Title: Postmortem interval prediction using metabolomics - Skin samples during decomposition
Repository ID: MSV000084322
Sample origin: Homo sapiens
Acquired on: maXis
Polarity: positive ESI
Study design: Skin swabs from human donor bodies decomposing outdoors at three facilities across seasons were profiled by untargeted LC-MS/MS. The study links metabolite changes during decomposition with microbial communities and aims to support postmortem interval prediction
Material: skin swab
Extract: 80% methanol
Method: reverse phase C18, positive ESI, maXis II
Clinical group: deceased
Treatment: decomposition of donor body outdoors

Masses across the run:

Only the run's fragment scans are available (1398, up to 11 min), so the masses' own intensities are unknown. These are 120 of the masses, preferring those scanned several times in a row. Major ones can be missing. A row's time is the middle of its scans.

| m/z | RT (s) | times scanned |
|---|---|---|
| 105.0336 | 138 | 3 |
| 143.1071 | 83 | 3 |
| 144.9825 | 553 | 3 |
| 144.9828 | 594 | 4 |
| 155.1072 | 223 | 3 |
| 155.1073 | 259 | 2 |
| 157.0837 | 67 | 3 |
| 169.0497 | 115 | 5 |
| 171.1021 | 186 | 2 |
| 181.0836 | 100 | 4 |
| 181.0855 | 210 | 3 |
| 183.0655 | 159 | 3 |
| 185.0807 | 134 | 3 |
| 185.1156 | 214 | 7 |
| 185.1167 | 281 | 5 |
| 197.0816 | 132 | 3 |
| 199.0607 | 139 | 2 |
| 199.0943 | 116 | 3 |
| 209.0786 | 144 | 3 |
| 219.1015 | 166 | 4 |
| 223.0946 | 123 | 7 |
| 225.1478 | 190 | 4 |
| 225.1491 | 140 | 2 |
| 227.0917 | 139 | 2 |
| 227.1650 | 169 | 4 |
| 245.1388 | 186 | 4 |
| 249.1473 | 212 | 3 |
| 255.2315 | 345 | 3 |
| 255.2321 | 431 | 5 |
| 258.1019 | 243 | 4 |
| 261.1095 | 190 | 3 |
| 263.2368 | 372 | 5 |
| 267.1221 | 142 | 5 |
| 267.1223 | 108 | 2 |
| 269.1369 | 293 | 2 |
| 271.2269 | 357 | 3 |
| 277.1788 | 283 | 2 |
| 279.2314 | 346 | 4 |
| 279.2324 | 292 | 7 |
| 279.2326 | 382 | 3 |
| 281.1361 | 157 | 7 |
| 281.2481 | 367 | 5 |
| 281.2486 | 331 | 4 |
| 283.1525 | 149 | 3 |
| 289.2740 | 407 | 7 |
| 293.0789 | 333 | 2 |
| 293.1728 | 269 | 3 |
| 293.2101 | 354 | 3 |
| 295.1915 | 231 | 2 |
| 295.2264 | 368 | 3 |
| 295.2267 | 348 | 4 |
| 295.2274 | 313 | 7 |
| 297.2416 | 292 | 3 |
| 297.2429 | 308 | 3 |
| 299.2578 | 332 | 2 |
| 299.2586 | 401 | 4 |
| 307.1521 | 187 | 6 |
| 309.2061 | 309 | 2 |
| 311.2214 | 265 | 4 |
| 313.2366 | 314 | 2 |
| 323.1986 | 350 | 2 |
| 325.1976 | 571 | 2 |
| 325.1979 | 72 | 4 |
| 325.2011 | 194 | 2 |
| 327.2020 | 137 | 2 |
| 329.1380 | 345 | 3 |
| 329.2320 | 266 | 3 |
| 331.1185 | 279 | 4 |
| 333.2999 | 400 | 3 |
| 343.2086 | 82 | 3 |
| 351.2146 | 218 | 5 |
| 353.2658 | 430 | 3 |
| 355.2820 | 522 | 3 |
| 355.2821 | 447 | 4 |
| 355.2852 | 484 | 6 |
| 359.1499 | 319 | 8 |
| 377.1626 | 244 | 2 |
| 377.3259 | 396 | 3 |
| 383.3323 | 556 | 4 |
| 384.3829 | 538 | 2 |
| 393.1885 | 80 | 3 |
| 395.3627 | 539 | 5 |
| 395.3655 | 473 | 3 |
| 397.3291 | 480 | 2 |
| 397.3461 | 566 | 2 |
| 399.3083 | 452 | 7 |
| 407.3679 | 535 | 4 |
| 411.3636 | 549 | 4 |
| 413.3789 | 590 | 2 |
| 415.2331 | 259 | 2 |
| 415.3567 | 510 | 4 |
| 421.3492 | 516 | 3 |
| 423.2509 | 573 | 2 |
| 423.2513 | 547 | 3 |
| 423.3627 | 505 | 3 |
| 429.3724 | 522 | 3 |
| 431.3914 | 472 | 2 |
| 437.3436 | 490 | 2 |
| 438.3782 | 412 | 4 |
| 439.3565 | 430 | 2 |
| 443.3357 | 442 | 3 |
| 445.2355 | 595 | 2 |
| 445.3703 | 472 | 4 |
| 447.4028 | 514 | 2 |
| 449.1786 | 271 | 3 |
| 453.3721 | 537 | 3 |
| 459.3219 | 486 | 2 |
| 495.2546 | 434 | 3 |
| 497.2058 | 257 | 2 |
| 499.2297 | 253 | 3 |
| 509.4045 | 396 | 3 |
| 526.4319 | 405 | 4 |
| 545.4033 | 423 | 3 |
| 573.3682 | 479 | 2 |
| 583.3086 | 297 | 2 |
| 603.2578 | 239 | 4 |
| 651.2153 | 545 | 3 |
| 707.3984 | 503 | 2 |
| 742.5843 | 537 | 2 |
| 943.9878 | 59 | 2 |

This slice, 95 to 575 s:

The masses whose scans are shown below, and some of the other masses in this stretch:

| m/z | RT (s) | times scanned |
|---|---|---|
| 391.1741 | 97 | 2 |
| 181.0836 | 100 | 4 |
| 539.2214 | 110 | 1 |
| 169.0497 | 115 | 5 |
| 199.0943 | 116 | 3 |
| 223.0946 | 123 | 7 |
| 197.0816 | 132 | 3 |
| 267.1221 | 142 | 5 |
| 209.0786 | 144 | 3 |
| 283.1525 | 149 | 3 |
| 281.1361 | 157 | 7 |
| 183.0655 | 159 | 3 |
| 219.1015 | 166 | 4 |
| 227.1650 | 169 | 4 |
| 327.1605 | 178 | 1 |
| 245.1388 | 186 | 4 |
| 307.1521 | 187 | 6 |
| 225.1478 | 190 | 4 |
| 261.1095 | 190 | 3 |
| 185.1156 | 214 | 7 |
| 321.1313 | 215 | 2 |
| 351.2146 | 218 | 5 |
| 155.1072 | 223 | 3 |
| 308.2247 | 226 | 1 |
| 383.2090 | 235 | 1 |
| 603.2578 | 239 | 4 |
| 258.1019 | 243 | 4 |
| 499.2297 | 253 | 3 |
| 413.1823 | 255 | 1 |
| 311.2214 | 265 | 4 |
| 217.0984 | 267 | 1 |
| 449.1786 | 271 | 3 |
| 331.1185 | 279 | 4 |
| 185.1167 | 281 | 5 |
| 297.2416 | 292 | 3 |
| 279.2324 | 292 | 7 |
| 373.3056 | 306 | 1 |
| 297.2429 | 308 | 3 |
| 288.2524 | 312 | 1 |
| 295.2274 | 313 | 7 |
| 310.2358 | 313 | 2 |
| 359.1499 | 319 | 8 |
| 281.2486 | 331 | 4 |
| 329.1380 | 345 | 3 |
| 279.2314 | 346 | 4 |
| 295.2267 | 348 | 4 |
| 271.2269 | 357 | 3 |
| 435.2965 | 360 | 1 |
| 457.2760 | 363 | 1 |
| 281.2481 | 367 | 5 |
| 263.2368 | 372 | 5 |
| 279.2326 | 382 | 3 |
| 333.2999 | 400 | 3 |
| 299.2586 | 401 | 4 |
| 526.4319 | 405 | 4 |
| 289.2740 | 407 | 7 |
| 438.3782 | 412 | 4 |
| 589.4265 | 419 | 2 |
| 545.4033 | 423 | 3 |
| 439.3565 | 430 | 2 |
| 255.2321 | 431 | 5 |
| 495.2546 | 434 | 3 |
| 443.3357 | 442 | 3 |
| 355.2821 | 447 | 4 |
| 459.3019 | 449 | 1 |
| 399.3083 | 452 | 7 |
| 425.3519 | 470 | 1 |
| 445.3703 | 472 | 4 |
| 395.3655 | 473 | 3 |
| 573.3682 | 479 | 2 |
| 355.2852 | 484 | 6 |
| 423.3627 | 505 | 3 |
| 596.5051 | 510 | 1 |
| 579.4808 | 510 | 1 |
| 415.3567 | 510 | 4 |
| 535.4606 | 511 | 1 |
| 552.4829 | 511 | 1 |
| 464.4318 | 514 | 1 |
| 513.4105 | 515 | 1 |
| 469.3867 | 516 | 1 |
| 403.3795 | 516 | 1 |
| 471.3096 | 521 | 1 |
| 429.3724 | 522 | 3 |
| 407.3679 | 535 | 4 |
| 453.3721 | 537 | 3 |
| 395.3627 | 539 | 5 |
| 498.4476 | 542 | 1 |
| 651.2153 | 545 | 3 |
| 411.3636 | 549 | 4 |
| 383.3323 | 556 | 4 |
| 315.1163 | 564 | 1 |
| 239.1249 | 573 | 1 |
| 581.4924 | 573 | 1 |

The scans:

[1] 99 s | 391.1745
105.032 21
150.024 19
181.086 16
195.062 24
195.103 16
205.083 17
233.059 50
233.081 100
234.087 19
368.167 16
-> Best ion formula, uncertain: C21H27O7+. Some main peaks are unassigned, so the spectrum may be mixed.

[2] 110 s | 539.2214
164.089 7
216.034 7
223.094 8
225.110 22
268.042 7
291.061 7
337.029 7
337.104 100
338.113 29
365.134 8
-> Best ion formula, uncertain: C28H36NaO9+. A better scan would help confirm this. Estimated probability 0.76.
Fragment ions: m/z 365.134 C20H22NaO5+; m/z 337.029 C16H10NaO7+; m/z 291.061 C16H12NaO4+; m/z 223.094 C10H16NaO4+

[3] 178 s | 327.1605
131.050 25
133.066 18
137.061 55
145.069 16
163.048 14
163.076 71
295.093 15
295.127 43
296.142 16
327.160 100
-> C20H23O4+; most likely C20H22O4 as [M+H]+. No structure assigned.

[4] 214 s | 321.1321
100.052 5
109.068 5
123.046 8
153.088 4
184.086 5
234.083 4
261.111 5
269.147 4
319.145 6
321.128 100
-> Precursor loses C2H4O2 to 261.111. No confident formula. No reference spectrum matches.

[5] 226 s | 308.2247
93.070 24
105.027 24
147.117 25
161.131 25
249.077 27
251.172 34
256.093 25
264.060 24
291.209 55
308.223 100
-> Best ion formula, uncertain: C18H30NO3+. A better scan would help confirm this. Some main peaks are unassigned, so the spectrum may be mixed.

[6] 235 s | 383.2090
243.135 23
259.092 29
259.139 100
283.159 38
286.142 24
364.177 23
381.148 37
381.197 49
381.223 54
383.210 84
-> No confident formula. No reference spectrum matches.

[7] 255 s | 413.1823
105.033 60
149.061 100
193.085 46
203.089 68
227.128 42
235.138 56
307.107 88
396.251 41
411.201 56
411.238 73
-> No confident formula. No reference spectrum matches.

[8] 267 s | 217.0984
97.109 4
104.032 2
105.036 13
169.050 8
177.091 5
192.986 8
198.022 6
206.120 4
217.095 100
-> Best ion formula, uncertain: C8H19NaO3P+. This ion alone may not settle the call.

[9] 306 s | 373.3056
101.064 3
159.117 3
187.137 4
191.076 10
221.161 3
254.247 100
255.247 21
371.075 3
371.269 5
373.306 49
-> Tentatively CCCCCCCCCCCCCC(=O)NCCN(CCO)CC(=O)O or a related isomer (C20H40N2O4, [M+H]+). Estimated probability 0.68. Class: Carboxylic acids and derivatives.
Fragment ions: m/z 373.306 C20H41N2O4+ (precursor); m/z 254.247 C16H32NO+

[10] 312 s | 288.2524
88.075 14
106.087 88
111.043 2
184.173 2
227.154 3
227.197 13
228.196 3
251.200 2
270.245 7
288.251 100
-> Lauryl diethanolamide, CCCCCCCCCCCC(=O)N(CCO)CCO or a close isomer (C16H33NO3, [M+H]+). Estimated probability 0.96. Class: Fatty Acyls.
Fragment ions: m/z 288.251 C16H34NO3+ (precursor); m/z 270.245 C16H32NO2+ (H2O lost); m/z 106.087 C4H12NO2+; m/z 88.075 C4H10NO+
Candidates for C16H33NO3 [M+H]+, with the chance of each: Lauryl diethanolamide, CCCCCCCCCCCC(=O)N(CCO)CCO 0.15; other 0.85

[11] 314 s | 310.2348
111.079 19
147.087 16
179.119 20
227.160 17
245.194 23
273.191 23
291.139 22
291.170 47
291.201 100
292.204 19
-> Appears at about the same time as scan 10, and together they fit one molecule, C16H33NO3, as [M+H]+ there and [M+Na]+ here. Without that clue: Best ion formula, uncertain: C18H32NO3+. A better scan would help confirm this. Some main peaks are unassigned, so the spectrum may be mixed.

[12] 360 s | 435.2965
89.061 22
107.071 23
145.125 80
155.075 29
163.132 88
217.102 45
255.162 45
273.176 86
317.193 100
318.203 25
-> Tentatively Bis[2-(2-butoxyethoxy)ethyl] hexandioate, CCCCOCCOCCOC(=O)CCCCC(=O)OCCOCCOCCCC or a related isomer (C22H42O8, [M+H]+). Some main peaks are unassigned, so the spectrum may be mixed.

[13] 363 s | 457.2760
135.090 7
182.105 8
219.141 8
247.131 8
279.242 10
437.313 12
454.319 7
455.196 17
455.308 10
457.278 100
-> Comes out with scan 12, and the two masses fit one molecule, C22H42O8, as [M+H]+ there and [M+Na]+ here. The ion is then C22H42NaO8+.

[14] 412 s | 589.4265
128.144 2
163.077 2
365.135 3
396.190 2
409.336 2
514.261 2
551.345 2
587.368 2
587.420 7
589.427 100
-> Fragments with one fitting formula: 128.144 C8H18N+. No confident formula. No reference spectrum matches.

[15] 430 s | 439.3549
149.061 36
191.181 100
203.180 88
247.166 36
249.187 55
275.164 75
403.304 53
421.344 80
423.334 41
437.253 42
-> Precursor loses H2O to 421.344. Ranked ion formulas (unconfirmed): C25H47N2O4+ 0.20. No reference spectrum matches.

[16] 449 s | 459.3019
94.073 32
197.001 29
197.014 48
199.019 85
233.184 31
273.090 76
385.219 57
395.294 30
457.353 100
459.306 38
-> No confident formula. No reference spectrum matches.

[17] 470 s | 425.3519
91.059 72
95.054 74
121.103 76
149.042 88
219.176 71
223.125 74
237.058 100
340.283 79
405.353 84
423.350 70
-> Best ion formula, uncertain: C28H45N2O+. This ion alone may not settle the call. Some main peaks are unassigned, so the spectrum may be mixed.

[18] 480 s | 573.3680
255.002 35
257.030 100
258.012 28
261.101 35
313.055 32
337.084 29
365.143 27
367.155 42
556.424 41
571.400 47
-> Best ion formula, uncertain: C30H53O10+. A better scan would help confirm this. Some main peaks are unassigned, so the spectrum may be mixed.

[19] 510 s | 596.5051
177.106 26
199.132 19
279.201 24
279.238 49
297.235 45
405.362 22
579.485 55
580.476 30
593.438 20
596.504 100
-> Precursor loses NH3 to 579.485. No confident formula. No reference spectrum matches.

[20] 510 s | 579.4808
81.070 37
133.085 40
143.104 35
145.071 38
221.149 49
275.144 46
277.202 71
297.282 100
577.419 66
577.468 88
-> No confident formula. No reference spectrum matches.

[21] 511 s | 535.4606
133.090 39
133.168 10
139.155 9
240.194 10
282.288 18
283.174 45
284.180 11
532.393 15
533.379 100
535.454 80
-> Best ion formula, uncertain: C30H63O7+. A better scan would help confirm this.

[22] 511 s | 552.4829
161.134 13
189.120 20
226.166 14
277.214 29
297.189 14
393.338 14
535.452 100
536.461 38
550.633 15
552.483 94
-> Best ion formula, uncertain: C30H66NO7+. This ion alone may not settle the call. Estimated probability 0.61.
Fragment ions: m/z 552.483 C30H66NO7+ (precursor); m/z 535.452 C30H63O7+ (NH3 lost); m/z 297.189 C13H29O7+; m/z 277.214 C18H29O2+; m/z 161.134 C12H17+

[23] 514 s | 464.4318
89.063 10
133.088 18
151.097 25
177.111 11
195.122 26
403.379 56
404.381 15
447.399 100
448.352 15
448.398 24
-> Best ion formula, uncertain: C26H58NO5+. A better scan would help confirm this.

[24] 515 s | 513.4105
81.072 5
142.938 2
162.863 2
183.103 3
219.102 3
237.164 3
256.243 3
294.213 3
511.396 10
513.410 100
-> Best ion formula, uncertain: C28H58NaO6+. This ion alone may not settle the call.

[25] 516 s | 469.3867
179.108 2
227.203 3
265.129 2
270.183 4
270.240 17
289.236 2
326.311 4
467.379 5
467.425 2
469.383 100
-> Best ion formula, uncertain: C26H54NaO5+. This ion alone may not settle the call.

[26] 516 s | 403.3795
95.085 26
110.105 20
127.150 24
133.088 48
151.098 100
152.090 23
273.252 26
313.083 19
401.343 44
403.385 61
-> Fragments with one fitting formula: 127.150 C9H19+. No confident formula. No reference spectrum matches.

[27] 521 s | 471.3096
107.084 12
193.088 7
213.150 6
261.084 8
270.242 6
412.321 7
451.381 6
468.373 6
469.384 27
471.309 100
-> No confident formula. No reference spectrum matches.

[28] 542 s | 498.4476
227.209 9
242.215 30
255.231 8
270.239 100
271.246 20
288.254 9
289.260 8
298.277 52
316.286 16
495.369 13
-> Best ion formula, uncertain: C30H60NO4+. Some main peaks are unassigned, so the spectrum may be mixed.

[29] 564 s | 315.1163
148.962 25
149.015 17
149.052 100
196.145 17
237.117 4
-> Best ion formula, uncertain: C16H20NaO5+. A better scan would help confirm this. Some main peaks are unassigned, so the spectrum may be mixed.

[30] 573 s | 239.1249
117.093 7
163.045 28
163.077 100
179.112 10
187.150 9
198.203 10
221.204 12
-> C13H19O4+; most likely C13H18O4 as [M+H]+. No structure assigned. Estimated probability 0.80. Class: Benzene and substituted derivatives. A better scan would help confirm this.
Fragment ions: m/z 163.077 C10H11O2+ (C3H8O2 lost); m/z 117.093 C6H13O2+
Candidates for C13H18O4 [M+H]+, with the chance of each: 3-(3-hydroxypropoxy)propyl benzoate, O=C(OCCCOCCCO)c1ccccc1 0.12; 1-(2-hydroxypropoxy)propan-2-yl benzoate, CC(O)COCC(C)OC(=O)c1ccccc1 0.06; 1-(1-hydroxypropan-2-yloxy)propan-2-yl benzoate, CC(CO)OCC(C)OC(=O)c1ccccc1 0.05; 2-(2-hydroxypropoxy)propyl benzoate, CC(O)COC(C)COC(=O)c1ccccc1 0.04; other 0.73

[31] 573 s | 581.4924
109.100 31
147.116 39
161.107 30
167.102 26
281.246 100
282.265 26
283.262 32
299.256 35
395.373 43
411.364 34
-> No confident formula. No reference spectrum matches.

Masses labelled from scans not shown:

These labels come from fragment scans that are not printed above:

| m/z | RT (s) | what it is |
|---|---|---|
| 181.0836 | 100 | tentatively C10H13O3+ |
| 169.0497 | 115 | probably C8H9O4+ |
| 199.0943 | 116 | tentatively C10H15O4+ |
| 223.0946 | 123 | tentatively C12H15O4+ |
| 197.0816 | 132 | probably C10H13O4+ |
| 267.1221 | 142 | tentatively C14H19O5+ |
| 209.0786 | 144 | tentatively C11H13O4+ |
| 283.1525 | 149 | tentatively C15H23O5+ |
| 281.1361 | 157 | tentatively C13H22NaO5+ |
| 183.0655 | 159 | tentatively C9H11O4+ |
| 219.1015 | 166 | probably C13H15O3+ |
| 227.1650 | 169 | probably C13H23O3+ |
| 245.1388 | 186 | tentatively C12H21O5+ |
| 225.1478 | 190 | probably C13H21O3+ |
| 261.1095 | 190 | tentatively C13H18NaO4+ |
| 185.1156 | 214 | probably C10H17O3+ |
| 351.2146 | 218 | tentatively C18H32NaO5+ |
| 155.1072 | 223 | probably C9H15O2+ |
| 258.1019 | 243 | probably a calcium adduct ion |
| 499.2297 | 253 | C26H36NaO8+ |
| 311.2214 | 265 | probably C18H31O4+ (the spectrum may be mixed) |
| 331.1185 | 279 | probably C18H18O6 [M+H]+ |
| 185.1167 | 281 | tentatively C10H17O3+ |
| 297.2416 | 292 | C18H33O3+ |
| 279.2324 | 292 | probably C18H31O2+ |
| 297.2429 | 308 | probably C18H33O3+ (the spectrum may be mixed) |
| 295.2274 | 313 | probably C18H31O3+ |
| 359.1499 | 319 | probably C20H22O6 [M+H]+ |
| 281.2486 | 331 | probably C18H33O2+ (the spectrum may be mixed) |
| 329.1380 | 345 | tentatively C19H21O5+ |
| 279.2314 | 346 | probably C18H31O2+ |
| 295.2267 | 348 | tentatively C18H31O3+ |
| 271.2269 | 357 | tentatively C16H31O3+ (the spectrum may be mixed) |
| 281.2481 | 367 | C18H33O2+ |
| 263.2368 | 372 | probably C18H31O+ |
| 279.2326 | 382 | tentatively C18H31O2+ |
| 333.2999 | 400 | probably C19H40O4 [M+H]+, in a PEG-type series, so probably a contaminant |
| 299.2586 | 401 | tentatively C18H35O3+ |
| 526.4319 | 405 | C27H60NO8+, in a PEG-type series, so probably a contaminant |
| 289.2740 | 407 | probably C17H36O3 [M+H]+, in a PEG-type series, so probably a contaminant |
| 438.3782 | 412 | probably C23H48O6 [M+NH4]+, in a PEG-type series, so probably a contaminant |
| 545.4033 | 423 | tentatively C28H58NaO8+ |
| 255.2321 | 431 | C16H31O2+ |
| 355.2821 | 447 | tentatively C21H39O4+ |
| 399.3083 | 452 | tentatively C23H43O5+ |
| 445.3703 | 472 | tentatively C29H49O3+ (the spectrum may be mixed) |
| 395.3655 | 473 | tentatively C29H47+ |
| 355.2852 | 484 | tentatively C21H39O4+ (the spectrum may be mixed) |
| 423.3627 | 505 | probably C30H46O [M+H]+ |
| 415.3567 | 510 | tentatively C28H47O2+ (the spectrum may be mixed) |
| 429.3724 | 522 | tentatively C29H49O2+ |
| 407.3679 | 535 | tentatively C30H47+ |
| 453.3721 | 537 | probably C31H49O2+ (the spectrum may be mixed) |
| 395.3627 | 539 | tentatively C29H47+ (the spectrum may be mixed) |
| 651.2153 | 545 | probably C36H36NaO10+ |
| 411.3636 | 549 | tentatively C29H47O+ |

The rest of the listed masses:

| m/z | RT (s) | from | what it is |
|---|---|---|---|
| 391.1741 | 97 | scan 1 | tentatively C21H27O7+ (the spectrum may be mixed) |
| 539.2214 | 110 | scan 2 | tentatively C28H36NaO9+ |
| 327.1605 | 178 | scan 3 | probably C20H22O4 [M+H]+ |
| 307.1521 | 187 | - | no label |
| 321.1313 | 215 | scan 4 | no label |
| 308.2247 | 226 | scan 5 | tentatively C18H30NO3+ (the spectrum may be mixed) |
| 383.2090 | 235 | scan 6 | no label |
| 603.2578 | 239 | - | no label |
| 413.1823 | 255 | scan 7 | no label |
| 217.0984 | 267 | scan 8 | tentatively C8H19NaO3P+ |
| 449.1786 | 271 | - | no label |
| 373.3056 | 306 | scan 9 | tentatively CCCCCCCCCCCCCC(=O)NCCN(CCO)CC(=O)O or an isomer, C20H40N2O4 [M+H]+, usually a lab contaminant |
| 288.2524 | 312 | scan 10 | Lauryl diethanolamide or an isomer, C16H33NO3 [M+H]+, usually a lab contaminant |
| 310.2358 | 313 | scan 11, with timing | tentatively C18H32NO3+ (the spectrum may be mixed), though it may just be [M+Na]+ of the molecule that gives 288.2524 (Lauryl diethanolamide or an isomer), usually a lab contaminant |
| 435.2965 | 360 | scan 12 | tentatively Bis[2-(2-butoxyethoxy)ethyl] hexandioate or an isomer, C22H42O8 [M+H]+ (the spectrum may be mixed), usually a lab contaminant |
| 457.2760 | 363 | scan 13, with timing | probably [M+Na]+ of the molecule that gives 435.2965 (tentatively Bis[2-(2-butoxyethoxy)ethyl] hexandioate or an isomer), usually a lab contaminant |
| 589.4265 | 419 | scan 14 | no label |
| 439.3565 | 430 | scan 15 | no label |
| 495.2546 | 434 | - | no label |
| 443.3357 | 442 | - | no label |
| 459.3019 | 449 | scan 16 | no label |
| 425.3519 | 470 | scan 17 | tentatively C28H45N2O+ (the spectrum may be mixed) |
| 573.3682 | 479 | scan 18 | tentatively C30H53O10+ (the spectrum may be mixed) |
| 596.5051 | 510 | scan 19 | no label |
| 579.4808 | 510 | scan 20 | no label |
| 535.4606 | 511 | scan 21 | tentatively C30H63O7+ |
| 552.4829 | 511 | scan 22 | tentatively C30H66NO7+ |
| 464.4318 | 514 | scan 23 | tentatively C26H58NO5+ |
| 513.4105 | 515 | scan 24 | tentatively C28H58NaO6+ |
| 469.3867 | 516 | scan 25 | tentatively C26H54NaO5+ |
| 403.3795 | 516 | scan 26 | no label |
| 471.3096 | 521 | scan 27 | no label |
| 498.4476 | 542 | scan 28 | tentatively C30H60NO4+ (the spectrum may be mixed) |
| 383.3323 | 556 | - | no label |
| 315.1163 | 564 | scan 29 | tentatively C16H20NaO5+ (the spectrum may be mixed) |
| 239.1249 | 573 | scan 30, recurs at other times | probably C13H18O4 [M+H]+ (perhaps background, or a peak's tail) |
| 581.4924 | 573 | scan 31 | no label |

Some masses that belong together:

- At 360 s, 2 masses probably come from one molecule, tentatively Bis[2-(2-butoxyethoxy)ethyl] hexandioate or an isomer (C22H42O8), usually a lab contaminant: 435.2965 [M+H]+ and 457.2760 [M+Na]+.